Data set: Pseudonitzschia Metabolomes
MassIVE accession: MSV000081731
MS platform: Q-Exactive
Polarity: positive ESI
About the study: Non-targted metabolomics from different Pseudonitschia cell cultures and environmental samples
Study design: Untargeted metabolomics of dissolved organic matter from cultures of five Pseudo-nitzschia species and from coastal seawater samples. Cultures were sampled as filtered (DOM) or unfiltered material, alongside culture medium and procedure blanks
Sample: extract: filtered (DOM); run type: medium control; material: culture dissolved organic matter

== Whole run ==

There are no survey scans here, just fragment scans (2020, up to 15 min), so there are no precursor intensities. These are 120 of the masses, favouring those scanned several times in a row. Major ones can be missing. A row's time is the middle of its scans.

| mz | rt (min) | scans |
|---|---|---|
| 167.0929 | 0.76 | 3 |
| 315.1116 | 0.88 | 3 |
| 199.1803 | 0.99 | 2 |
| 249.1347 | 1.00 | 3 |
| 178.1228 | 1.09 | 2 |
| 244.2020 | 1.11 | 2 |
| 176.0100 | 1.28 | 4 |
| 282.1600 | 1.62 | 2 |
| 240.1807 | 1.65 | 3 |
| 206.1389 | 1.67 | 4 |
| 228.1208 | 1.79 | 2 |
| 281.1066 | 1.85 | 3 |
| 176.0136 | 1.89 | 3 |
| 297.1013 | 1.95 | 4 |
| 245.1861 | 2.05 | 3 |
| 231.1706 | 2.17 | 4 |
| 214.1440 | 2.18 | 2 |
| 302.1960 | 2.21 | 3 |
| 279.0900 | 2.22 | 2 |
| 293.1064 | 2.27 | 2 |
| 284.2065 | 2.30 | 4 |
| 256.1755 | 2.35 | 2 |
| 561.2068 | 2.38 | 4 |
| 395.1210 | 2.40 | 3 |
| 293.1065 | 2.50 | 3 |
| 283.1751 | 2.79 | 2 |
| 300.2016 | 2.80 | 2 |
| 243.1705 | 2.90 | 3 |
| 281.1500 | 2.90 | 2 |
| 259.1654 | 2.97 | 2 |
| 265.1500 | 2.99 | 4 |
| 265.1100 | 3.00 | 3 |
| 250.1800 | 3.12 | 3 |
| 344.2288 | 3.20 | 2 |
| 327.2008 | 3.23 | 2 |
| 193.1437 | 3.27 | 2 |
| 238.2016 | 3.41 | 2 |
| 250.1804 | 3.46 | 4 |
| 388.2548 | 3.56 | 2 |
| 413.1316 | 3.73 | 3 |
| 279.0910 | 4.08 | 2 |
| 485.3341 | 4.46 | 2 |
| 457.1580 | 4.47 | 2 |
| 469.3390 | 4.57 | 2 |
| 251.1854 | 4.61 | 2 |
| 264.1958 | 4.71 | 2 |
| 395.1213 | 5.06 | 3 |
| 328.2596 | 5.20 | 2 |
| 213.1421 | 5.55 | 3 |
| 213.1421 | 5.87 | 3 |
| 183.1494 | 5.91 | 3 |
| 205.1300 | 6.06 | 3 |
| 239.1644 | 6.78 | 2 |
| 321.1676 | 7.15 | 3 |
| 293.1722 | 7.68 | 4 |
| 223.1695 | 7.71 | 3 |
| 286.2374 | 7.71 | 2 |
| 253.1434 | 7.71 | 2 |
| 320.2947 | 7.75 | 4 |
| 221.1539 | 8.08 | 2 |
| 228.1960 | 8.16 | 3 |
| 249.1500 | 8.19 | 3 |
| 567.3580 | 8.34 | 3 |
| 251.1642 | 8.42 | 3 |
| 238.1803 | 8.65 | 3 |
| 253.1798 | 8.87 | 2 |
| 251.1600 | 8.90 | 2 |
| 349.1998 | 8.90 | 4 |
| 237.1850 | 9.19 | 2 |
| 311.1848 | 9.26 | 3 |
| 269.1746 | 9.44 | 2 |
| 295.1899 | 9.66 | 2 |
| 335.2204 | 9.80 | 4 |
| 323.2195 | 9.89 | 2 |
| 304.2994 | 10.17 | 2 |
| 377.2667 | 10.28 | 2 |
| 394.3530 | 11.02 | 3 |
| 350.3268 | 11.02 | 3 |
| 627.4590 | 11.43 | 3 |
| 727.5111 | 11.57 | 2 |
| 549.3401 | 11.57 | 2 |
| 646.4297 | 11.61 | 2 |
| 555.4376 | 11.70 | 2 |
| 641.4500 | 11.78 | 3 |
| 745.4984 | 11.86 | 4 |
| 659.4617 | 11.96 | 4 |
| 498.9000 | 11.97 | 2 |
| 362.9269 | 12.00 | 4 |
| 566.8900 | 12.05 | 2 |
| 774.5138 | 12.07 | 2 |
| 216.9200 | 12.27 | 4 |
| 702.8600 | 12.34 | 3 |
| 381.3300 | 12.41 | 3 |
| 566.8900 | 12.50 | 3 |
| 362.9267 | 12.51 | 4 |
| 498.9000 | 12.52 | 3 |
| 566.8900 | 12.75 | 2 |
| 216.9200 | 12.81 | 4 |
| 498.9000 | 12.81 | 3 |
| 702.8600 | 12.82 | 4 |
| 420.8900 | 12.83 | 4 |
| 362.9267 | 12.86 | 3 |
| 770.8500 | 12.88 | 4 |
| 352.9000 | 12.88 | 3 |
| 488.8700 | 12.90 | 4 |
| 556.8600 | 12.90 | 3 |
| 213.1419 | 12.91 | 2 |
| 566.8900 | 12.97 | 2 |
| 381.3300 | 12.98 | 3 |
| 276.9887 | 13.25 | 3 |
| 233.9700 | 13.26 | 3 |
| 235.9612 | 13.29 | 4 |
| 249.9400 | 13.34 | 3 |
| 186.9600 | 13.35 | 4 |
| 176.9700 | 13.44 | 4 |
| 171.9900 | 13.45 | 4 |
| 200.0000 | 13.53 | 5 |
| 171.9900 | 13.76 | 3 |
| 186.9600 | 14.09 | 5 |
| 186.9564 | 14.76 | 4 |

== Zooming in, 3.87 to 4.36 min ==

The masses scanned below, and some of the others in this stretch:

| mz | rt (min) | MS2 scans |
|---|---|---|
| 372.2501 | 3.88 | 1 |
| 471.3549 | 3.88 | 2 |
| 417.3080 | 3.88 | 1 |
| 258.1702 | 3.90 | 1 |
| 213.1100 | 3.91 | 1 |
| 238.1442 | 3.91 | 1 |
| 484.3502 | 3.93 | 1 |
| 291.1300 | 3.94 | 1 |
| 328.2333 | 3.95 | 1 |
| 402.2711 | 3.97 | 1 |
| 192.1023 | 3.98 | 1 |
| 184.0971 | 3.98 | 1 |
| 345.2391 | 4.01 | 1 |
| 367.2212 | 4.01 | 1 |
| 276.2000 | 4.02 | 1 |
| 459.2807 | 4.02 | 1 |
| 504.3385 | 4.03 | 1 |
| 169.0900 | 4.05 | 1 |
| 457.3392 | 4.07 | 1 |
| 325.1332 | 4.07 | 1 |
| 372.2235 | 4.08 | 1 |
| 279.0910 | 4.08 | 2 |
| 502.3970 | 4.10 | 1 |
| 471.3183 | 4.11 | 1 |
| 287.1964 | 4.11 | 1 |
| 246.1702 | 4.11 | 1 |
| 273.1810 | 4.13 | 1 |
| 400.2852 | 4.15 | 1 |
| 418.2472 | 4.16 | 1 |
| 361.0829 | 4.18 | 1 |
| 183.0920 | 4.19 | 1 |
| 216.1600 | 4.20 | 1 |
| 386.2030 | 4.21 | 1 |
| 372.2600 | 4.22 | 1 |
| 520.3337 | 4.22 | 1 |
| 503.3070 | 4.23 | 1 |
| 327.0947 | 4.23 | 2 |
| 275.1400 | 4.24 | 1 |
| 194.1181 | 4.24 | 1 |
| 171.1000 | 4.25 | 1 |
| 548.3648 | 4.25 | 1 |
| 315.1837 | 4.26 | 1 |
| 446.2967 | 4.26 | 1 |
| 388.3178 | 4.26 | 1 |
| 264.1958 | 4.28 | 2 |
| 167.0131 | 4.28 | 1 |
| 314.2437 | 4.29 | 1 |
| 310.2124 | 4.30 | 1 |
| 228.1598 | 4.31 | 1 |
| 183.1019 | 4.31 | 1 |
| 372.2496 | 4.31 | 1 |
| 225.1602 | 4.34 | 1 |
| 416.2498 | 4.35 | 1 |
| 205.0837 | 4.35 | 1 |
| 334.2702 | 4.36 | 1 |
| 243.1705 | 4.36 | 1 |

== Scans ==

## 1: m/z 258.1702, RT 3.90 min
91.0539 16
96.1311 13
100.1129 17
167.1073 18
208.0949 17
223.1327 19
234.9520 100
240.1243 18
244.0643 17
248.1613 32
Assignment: Composition C13H24NO4+; not identified further. This scan alone may not settle the call.

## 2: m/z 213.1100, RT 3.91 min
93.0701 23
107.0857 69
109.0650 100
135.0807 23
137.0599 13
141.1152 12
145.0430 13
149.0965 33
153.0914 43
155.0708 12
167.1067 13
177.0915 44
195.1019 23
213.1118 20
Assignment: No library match. No formula scored well. Small ions: 155.0708 C8H11O3+, 137.0599 C8H9O2+.

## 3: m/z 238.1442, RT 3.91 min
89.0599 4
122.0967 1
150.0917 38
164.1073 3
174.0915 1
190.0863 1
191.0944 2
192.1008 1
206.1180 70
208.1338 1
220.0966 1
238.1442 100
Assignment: Composition C13H20NO3+; not identified further. Confidence 0.99.
Peaks:
  150.0917: C9H12NO+
  206.1180: C12H16NO2+
  238.1442: precursor

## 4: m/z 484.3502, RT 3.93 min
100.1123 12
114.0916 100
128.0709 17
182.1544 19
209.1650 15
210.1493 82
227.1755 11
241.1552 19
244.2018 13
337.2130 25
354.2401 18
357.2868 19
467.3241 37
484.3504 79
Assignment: C24H46N5O5+; most likely C24H45N5O5 as [M+H]+. No structure assigned. Confidence 0.98.
Peaks:
  100.1123: C6H14N+
  114.0916: C6H12NO+
  128.0709: C6H10NO2+
  182.1544: C11H20NO+
  209.1650: C12H21N2O+
  210.1493: C12H20NO2+
  227.1755: C12H23N2O2+
  241.1552: C12H21N2O3+
  244.2018: C12H26N3O2+
  337.2130: C18H29N2O4+
  354.2401: C18H32N3O4+
  357.2868: C18H37N4O3+
  467.3241: C24H43N4O5+
  484.3504: precursor

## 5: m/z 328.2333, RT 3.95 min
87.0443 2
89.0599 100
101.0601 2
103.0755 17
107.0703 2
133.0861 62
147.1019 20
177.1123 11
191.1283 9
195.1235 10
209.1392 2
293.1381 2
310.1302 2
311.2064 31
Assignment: C14H34NO7+; most likely C14H30O7 as [M+NH4]+. No structure assigned. Confidence 1.00. Likely class: Organooxygen compounds.
Peaks:
  89.0599: C4H9O2+
  103.0755: C5H11O2+
  133.0861: C6H13O3+
  147.1019: C7H15O3+
  177.1123: C8H17O4+
  195.1235: C8H19O5+
  311.2064: C14H31O7+
Chance of each structure for C14H30O7 [M+NH4]+:
  10% OCCCOCCOCCOCCOCCOCCCO
  5% OCCCOCCCOCCOCCOCCOCCO (in silico)
  4% CC(O)COC(C)COCCOCCOCCOCCO (in silico)
  81% something else

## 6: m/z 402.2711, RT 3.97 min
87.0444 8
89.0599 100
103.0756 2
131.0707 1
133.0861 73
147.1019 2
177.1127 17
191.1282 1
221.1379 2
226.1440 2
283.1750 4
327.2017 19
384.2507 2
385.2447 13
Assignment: C17H40NO9+; most likely C17H36O9 as [M+NH4]+. No structure assigned. Confidence 0.97. Likely class: Organooxygen compounds.
Peaks:
  87.0444: C4H7O2+
  89.0599: C4H9O2+
  133.0861: C6H13O3+
  177.1127: C8H17O4+
  327.2017: C14H31O8+
  385.2447: C17H37O9+
Chance of each structure for C17H36O9 [M+NH4]+:
  23% COCCOCCOCCOCCOCCOCCOCCOCCO
  6% OCCOCCOCCOCCCOCCOCCOCCOCCO (in silico)
  3% OCCOCCOCCCOCCOCCOCCOCCOCCO (in silico)
  68% something else

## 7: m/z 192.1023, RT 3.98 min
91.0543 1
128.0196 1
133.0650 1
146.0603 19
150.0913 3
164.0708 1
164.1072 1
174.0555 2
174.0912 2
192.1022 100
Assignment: Composition C11H14NO2+; not identified further. Confidence 0.93.
Peaks:
  91.0543: C7H7+
  133.0650: C9H9O+
  146.0603: C9H8NO+
  150.0913: C9H12NO+
  164.1072: C10H14NO+
  174.0912: C11H12NO+
  192.1022: precursor

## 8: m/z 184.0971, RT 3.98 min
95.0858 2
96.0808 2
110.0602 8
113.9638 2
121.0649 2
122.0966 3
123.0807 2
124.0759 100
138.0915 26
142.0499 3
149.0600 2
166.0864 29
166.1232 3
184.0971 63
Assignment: Composition C9H14NO3+; not identified further. Confidence 1.00.
Peaks:
  110.0602: C6H8NO+
  124.0759: C7H10NO+
  138.0915: C8H12NO+
  166.0864: C9H12NO2+
  184.0971: precursor

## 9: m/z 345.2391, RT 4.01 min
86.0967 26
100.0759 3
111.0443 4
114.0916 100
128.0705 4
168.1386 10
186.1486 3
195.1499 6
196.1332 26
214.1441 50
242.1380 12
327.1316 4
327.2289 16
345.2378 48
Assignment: C17H33N2O5+; most likely C17H32N2O5 as [M+H]+. No structure assigned. Confidence 0.97. Likely class: Fatty Acyls.
Peaks:
  86.0967: C5H12N+
  114.0916: C6H12NO+
  168.1386: C10H18NO+
  195.1499: C11H19N2O+
  196.1332: C11H18NO2+
  214.1441: C11H20NO3+
  327.2289: C17H31N2O4+
  345.2378: precursor

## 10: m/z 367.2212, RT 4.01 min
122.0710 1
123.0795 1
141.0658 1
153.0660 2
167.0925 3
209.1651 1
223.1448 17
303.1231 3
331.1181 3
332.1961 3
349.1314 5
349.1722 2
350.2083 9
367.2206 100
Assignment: Elutes with scan 9, and together they fit one molecule, C17H32N2O5, as [M+H]+ there and [M+Na]+ here. So this ion is probably C17H32N2NaO5+.

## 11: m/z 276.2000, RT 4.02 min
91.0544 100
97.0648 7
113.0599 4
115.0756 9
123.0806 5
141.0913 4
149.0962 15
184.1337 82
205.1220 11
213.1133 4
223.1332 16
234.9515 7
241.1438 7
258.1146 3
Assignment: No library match. Formula candidates: C14H30NO2S+, score 0.17. Small ions: 115.0756 C6H11O2+.

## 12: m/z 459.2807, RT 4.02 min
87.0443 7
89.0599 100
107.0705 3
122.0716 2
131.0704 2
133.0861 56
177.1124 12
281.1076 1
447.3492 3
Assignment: decaethylene glycol, OCCOCCOCCOCCOCCOCCOCCOCCOCCOCCO; C20H42O11, [M+H]+. No standard was run. Confidence 0.92.
Peaks:
  87.0443: C4H7O2+
  89.0599: C4H9O2+ from *CCOCCO
  133.0861: C6H13O3+ from *CCOCCOCCO
  177.1124: C8H17O4+ from *CCOCCOCCOCCO
Chance of each structure for C20H42O11 [M+H]+:
  92% decaethylene glycol, OCCOCCOCCOCCOCCOCCOCCOCCOCCOCCO
  8% something else

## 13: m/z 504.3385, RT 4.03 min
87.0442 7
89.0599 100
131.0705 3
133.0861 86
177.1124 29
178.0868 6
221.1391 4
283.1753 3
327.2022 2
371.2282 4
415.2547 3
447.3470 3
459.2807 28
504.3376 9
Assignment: C22H50NO11+; most likely C22H46O11 as [M+NH4]+. No structure assigned. Confidence 0.94. Likely class: Organooxygen compounds.
Peaks:
  87.0442: C4H7O2+
  89.0599: C4H9O2+
  133.0861: C6H13O3+
  177.1124: C8H17O4+
  178.0868: C10H12NO2+
  221.1391: C10H21O5+
  459.2807: C20H43O11+
  504.3376: precursor
Chance of each structure for C22H46O11 [M+NH4]+:
  56% CCOCCOCCOCCOCCOCCOCCOCCOCCOCCOCCO
  3% OCCOCCOCCOCCOCCCCOCCOCCOCCOCCOCCO
  41% something else

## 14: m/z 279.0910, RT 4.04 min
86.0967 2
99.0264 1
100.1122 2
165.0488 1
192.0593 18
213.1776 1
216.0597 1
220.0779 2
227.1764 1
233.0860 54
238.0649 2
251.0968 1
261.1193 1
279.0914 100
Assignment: C12H15N4O2S+; most likely C12H14N4O2S as [M+H]+. No structure assigned. Confidence 0.87.
Peaks:
  192.0593: C9H10N3S+
  233.0860: C11H13N4S+
  238.0649: C10H12N3O2S+
  279.0914: precursor

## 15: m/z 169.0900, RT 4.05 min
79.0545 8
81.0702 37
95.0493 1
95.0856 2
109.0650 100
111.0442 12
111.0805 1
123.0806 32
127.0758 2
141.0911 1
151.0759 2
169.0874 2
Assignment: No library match. No formula scored well.

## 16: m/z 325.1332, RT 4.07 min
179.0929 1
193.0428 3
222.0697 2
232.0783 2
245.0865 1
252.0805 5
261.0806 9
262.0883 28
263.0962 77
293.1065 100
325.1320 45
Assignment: Likely metal adduct ion. Confidence 0.52.

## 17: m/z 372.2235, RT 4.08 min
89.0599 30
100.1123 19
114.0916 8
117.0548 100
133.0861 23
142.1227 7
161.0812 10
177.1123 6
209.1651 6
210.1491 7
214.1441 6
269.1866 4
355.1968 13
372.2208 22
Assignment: Likely COC(=O)COCCOCCOCCOCCOCCOCCO (C15H30O9, [M+NH4]+). Confidence 0.71. Likely class: Carboxylic acids and derivatives.
Peaks:
  89.0599: C4H9O2+ from *CCOCCO
  117.0548: C5H9O3+
  133.0861: C6H13O3+ from *CCOCCOCCO
  161.0812: C7H13O4+
  177.1123: C8H17O4+ from *CCOCCOCCOCCO
  210.1491: C12H20NO2+
  355.1968: C15H31O9+
  372.2208: precursor
Chance of each structure for C15H30O9 [M+NH4]+:
  71% COC(=O)COCCOCCOCCOCCOCCOCCO
  5% O=C(O)CCOCCOCCOCCOCCOCCOCCO
  24% something else

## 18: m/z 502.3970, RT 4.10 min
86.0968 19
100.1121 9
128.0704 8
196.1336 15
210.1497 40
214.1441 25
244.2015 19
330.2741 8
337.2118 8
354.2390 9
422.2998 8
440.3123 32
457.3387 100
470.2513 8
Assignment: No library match. No formula scored well. Neutral losses: C2H7N to 457.3387. Small ions: 128.0704 C6H10NO2+, 100.1121 C6H14N+, 86.0968 C5H12N+. Possible markers: 86.0968 (leucine or isoleucine immonium).

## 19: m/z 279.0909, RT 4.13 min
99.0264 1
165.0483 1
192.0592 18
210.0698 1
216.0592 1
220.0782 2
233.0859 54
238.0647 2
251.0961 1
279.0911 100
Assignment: C12H15N4O2S+; most likely C12H14N4O2S as [M+H]+. No structure assigned. Confidence 0.87.
Peaks:
  192.0592: C9H10N3S+
  233.0859: C11H13N4S+
  238.0647: C10H12N3O2S+
  279.0911: precursor

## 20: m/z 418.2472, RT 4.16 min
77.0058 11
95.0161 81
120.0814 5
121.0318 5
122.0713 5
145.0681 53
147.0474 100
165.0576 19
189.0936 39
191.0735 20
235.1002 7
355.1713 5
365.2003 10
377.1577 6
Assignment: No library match. No formula scored well. Small ions: 122.0713 C6H8N3+, 120.0814 C8H10N+.

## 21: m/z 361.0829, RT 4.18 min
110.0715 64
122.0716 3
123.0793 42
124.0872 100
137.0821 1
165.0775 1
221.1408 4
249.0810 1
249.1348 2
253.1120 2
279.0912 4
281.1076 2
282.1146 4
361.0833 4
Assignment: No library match. Formula candidates: C12H19N4O5P2+, score 0.12. Small ions: 124.0872 C6H10N3+, 110.0715 C5H8N3+. Possible markers: 110.0715 (histidine immonium).

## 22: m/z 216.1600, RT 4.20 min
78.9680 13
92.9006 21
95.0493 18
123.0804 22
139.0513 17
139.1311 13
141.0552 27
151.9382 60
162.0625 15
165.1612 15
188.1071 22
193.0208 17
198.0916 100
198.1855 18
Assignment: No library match. No formula scored well.

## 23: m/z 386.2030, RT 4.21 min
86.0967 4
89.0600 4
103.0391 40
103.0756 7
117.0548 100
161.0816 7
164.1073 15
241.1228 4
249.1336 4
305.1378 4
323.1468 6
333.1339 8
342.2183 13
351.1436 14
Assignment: C15H32NO10+; most likely C15H28O10 as [M+NH4]+. No structure assigned. Confidence 0.87. Likely class: Carboxylic acids and derivatives. This scan alone may not settle the call.
Peaks:
  89.0600: C4H9O2+
  103.0391: C4H7O3+
  103.0756: C5H11O2+
  117.0548: C5H9O3+
  161.0816: C7H13O4+
  164.1073: C10H14NO+
Chance of each structure for C15H28O10 [M+NH4]+:
  22% COC(=O)COCCOCCOCCOCCOCCOCC(=O)O
  78% something else

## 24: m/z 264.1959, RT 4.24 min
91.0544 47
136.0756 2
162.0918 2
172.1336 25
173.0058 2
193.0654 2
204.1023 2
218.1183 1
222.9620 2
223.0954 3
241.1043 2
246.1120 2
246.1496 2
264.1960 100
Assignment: C16H26NO2+; most likely C16H26NO2 as [M]+. No structure assigned. Confidence 0.89.
Peaks:
  91.0544: C7H7+
  136.0756: C8H10NO+
  162.0918: C10H12NO+
  172.1336: C9H18NO2+
  264.1960: precursor
Chance of each structure:
  21% COC(=O)CCCCC[N+](C)(C)Cc1ccccc1 as [M]+ (in silico)
  9% methyl 6-[benzyl(ethyl)amino]hexanoate, CCN(CCCCCC(=O)OC)Cc1ccccc1 as [M+H]+
  70% something else

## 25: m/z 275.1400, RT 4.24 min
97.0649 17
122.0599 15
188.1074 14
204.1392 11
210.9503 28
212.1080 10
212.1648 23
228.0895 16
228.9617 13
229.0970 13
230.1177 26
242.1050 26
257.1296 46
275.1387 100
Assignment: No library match. No formula scored well. Neutral losses: H2O to 257.1296, CH3NO to 230.1177. Small ions: 122.0599 C7H8NO+, 97.0649 C6H9O+.

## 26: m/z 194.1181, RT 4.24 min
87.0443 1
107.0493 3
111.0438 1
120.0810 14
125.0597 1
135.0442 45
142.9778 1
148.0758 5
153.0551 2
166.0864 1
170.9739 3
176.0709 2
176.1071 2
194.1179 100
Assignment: C11H16NO2+; most likely C11H15NO2 as [M+H]+. No structure assigned. Confidence 0.84.
Peaks:
  107.0493: C7H7O+
  120.0810: C8H10N+
  135.0442: C8H7O2+
  148.0758: C9H10NO+
  176.1071: C11H14NO+
  194.1179: precursor

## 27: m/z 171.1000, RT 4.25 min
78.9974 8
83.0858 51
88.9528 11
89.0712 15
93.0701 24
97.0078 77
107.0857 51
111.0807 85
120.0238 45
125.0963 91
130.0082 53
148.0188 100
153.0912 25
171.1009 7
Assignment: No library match. No formula scored well. Small ions: 153.0912 C9H13O2+, 125.0963 C8H13O+, 111.0807 C7H11O+, 107.0857 C8H11+, 93.0701 C7H9+, 83.0858 C6H11+.

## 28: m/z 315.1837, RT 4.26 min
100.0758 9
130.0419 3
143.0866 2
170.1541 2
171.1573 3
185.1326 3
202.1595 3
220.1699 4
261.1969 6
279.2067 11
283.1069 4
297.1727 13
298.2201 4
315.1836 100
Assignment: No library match. Formula candidates: C16H28ClN2O2+, score 0.15. Neutral losses: H2O to 297.1727, HCl to 279.2067. Small ions: 170.1541 C10H20NO+, 100.0758 C5H10NO+.

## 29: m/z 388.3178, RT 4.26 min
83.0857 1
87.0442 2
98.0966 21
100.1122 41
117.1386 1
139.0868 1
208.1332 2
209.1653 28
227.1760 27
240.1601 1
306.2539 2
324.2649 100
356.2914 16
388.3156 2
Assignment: C20H42N3O4+; most likely C20H41N3O4 as [M+H]+. No structure assigned. Confidence 0.86.
Peaks:
  98.0966: C6H12N+
  100.1122: C6H14N+
  209.1653: C12H21N2O+
  227.1760: C12H23N2O2+
  324.2649: C18H34N3O2+
  356.2914: C19H38N3O3+
  388.3156: precursor

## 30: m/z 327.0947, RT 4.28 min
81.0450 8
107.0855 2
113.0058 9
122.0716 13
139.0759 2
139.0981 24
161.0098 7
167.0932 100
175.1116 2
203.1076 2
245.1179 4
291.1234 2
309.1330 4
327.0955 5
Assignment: Tentative composition C13H19N4O2S2+. Confidence 0.70.
Peaks:
  81.0450: C4H5N2+
  113.0058: C5H5OS+
  122.0716: C6H8N3+
  139.0981: C6H11N4+
  167.0932: C7H11N4O+
  327.0955: precursor
Chance of each structure for C13H18N4O2S2 [M+H]+:
  41% C=CSSC(=CN(C=O)Cc1cnc(C)[nH]c1=N)CCO
  59% something else

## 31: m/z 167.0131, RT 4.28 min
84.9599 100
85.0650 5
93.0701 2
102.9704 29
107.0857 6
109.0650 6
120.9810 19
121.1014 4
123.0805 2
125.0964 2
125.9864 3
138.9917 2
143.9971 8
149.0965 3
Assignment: Likely inorganic or metal-containing ion. Confidence 0.80.

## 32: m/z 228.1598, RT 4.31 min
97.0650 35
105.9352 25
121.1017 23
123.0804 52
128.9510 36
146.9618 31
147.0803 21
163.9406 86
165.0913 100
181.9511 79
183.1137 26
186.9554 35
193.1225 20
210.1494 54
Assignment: Composition C12H22NO3+; not identified further.

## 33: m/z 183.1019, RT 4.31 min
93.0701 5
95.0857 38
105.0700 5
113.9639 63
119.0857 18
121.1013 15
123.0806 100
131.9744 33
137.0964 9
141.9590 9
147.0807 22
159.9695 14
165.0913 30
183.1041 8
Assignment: C10H15O3+; most likely C10H14O3 as [M+H]+. No structure assigned. Confidence 0.78.
Peaks:
  93.0701: C7H9+
  95.0857: C7H11+
  105.0700: C8H9+
  119.0857: C9H11+
  121.1013: C9H13+
  123.0806: C8H11O+
  137.0964: C9H13O+
  147.0807: C10H11O+
  165.0913: C10H13O2+

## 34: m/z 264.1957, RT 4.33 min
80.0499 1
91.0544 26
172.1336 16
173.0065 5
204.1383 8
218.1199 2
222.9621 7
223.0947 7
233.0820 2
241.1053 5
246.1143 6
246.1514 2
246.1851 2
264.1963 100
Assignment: C16H26NO2+; most likely C16H25NO2 as [M+H]+. No structure assigned. Confidence 0.93.
Peaks:
  80.0499: C5H6N+
  91.0544: C7H7+
  172.1336: C9H18NO2+
  204.1383: C13H18NO+
  246.1851: C16H24NO+
  264.1963: precursor

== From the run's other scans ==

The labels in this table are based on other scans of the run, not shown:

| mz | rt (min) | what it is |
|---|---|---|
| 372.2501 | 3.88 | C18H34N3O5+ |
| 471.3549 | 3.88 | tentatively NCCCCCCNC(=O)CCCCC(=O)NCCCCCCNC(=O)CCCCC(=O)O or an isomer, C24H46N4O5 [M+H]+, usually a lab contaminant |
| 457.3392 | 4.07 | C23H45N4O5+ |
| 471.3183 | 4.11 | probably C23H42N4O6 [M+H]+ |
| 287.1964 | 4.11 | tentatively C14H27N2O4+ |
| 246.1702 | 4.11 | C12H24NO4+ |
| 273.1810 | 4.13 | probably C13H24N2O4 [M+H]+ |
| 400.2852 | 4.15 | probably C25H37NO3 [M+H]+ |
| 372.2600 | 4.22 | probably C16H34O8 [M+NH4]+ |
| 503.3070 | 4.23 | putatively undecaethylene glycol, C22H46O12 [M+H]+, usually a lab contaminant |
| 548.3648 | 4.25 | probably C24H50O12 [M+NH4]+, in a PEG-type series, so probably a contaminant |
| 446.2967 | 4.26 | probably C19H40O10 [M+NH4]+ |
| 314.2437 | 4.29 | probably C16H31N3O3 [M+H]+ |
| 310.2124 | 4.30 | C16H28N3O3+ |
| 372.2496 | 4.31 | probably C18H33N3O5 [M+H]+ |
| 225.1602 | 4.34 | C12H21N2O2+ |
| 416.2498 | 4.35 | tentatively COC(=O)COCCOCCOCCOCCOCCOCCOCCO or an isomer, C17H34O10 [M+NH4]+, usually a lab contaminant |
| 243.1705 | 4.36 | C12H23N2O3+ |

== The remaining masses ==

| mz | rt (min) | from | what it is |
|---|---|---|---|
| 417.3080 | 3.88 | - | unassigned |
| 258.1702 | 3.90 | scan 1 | probably C13H24NO4+ |
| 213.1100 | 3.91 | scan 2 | unassigned |
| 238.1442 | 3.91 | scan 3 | C13H20NO3+ |
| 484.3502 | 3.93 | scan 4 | probably C24H45N5O5 [M+H]+ |
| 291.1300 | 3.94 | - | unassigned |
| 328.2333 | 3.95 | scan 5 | probably C14H30O7 [M+NH4]+ |
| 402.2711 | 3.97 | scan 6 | probably C17H36O9 [M+NH4]+ |
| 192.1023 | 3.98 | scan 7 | C11H14NO2+ |
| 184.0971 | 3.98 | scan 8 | C9H14NO3+ |
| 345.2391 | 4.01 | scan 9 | probably C17H32N2O5 [M+H]+ |
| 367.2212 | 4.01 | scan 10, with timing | probably [M+Na]+ of the molecule that gives 345.2391 (C17H32N2O5) |
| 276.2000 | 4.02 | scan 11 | unassigned |
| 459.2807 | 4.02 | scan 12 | decaethylene glycol, C20H42O11 [M+H]+, usually a lab contaminant |
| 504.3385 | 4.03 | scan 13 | probably C22H46O11 [M+NH4]+, in a PEG-type series, so probably a contaminant |
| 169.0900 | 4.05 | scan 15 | unassigned |
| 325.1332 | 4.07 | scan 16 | probably a metal adduct ion |
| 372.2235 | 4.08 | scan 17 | likely COC(=O)COCCOCCOCCOCCOCCOCCO, C15H30O9 [M+NH4]+, usually a lab contaminant |
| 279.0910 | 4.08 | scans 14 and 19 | probably C12H14N4O2S [M+H]+ |
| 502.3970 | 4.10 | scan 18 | unassigned |
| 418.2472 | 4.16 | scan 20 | unassigned |
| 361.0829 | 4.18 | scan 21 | unassigned |
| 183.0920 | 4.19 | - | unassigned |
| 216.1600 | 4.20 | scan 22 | unassigned |
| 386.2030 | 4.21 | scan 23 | probably C15H28O10 [M+NH4]+ |
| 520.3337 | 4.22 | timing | probably [M+NH4]+ of the molecule that gives 503.3070 (putatively undecaethylene glycol), usually a lab contaminant |
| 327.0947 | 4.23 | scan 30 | tentatively C13H19N4O2S2+ |
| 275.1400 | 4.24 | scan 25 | unassigned |
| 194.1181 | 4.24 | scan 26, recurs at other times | probably C11H15NO2 [M+H]+ (perhaps background, or a peak's tail) |
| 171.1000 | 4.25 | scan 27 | unassigned |
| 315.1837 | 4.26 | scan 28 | unassigned |
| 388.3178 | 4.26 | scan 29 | probably C20H41N3O4 [M+H]+ |
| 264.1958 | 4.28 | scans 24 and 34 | probably C16H26NO2 [M]+ |
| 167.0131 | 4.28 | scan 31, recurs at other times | probably an inorganic or metal-containing ion (perhaps background, or a peak's tail) |
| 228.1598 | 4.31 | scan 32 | probably C12H22NO3+ |
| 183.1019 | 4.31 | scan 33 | probably C10H14O3 [M+H]+ |
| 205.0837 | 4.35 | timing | probably [M+Na]+ of the molecule that gives 183.1019 (C10H14O3) |
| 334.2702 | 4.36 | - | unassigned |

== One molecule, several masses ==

- At 4.01 min, 2 masses probably come from one molecule, C17H32N2O5: 345.2391 [M+H]+ and 367.2212 [M+Na]+.
- At 4.23 min, 2 masses probably come from one molecule, putatively undecaethylene glycol (C22H46O12), usually a lab contaminant: 503.3070 [M+H]+ and 520.3337 [M+NH4]+.
- At 4.31 min, 2 masses probably come from one molecule, C10H14O3: 183.1019 [M+H]+ and 205.0837 [M+Na]+.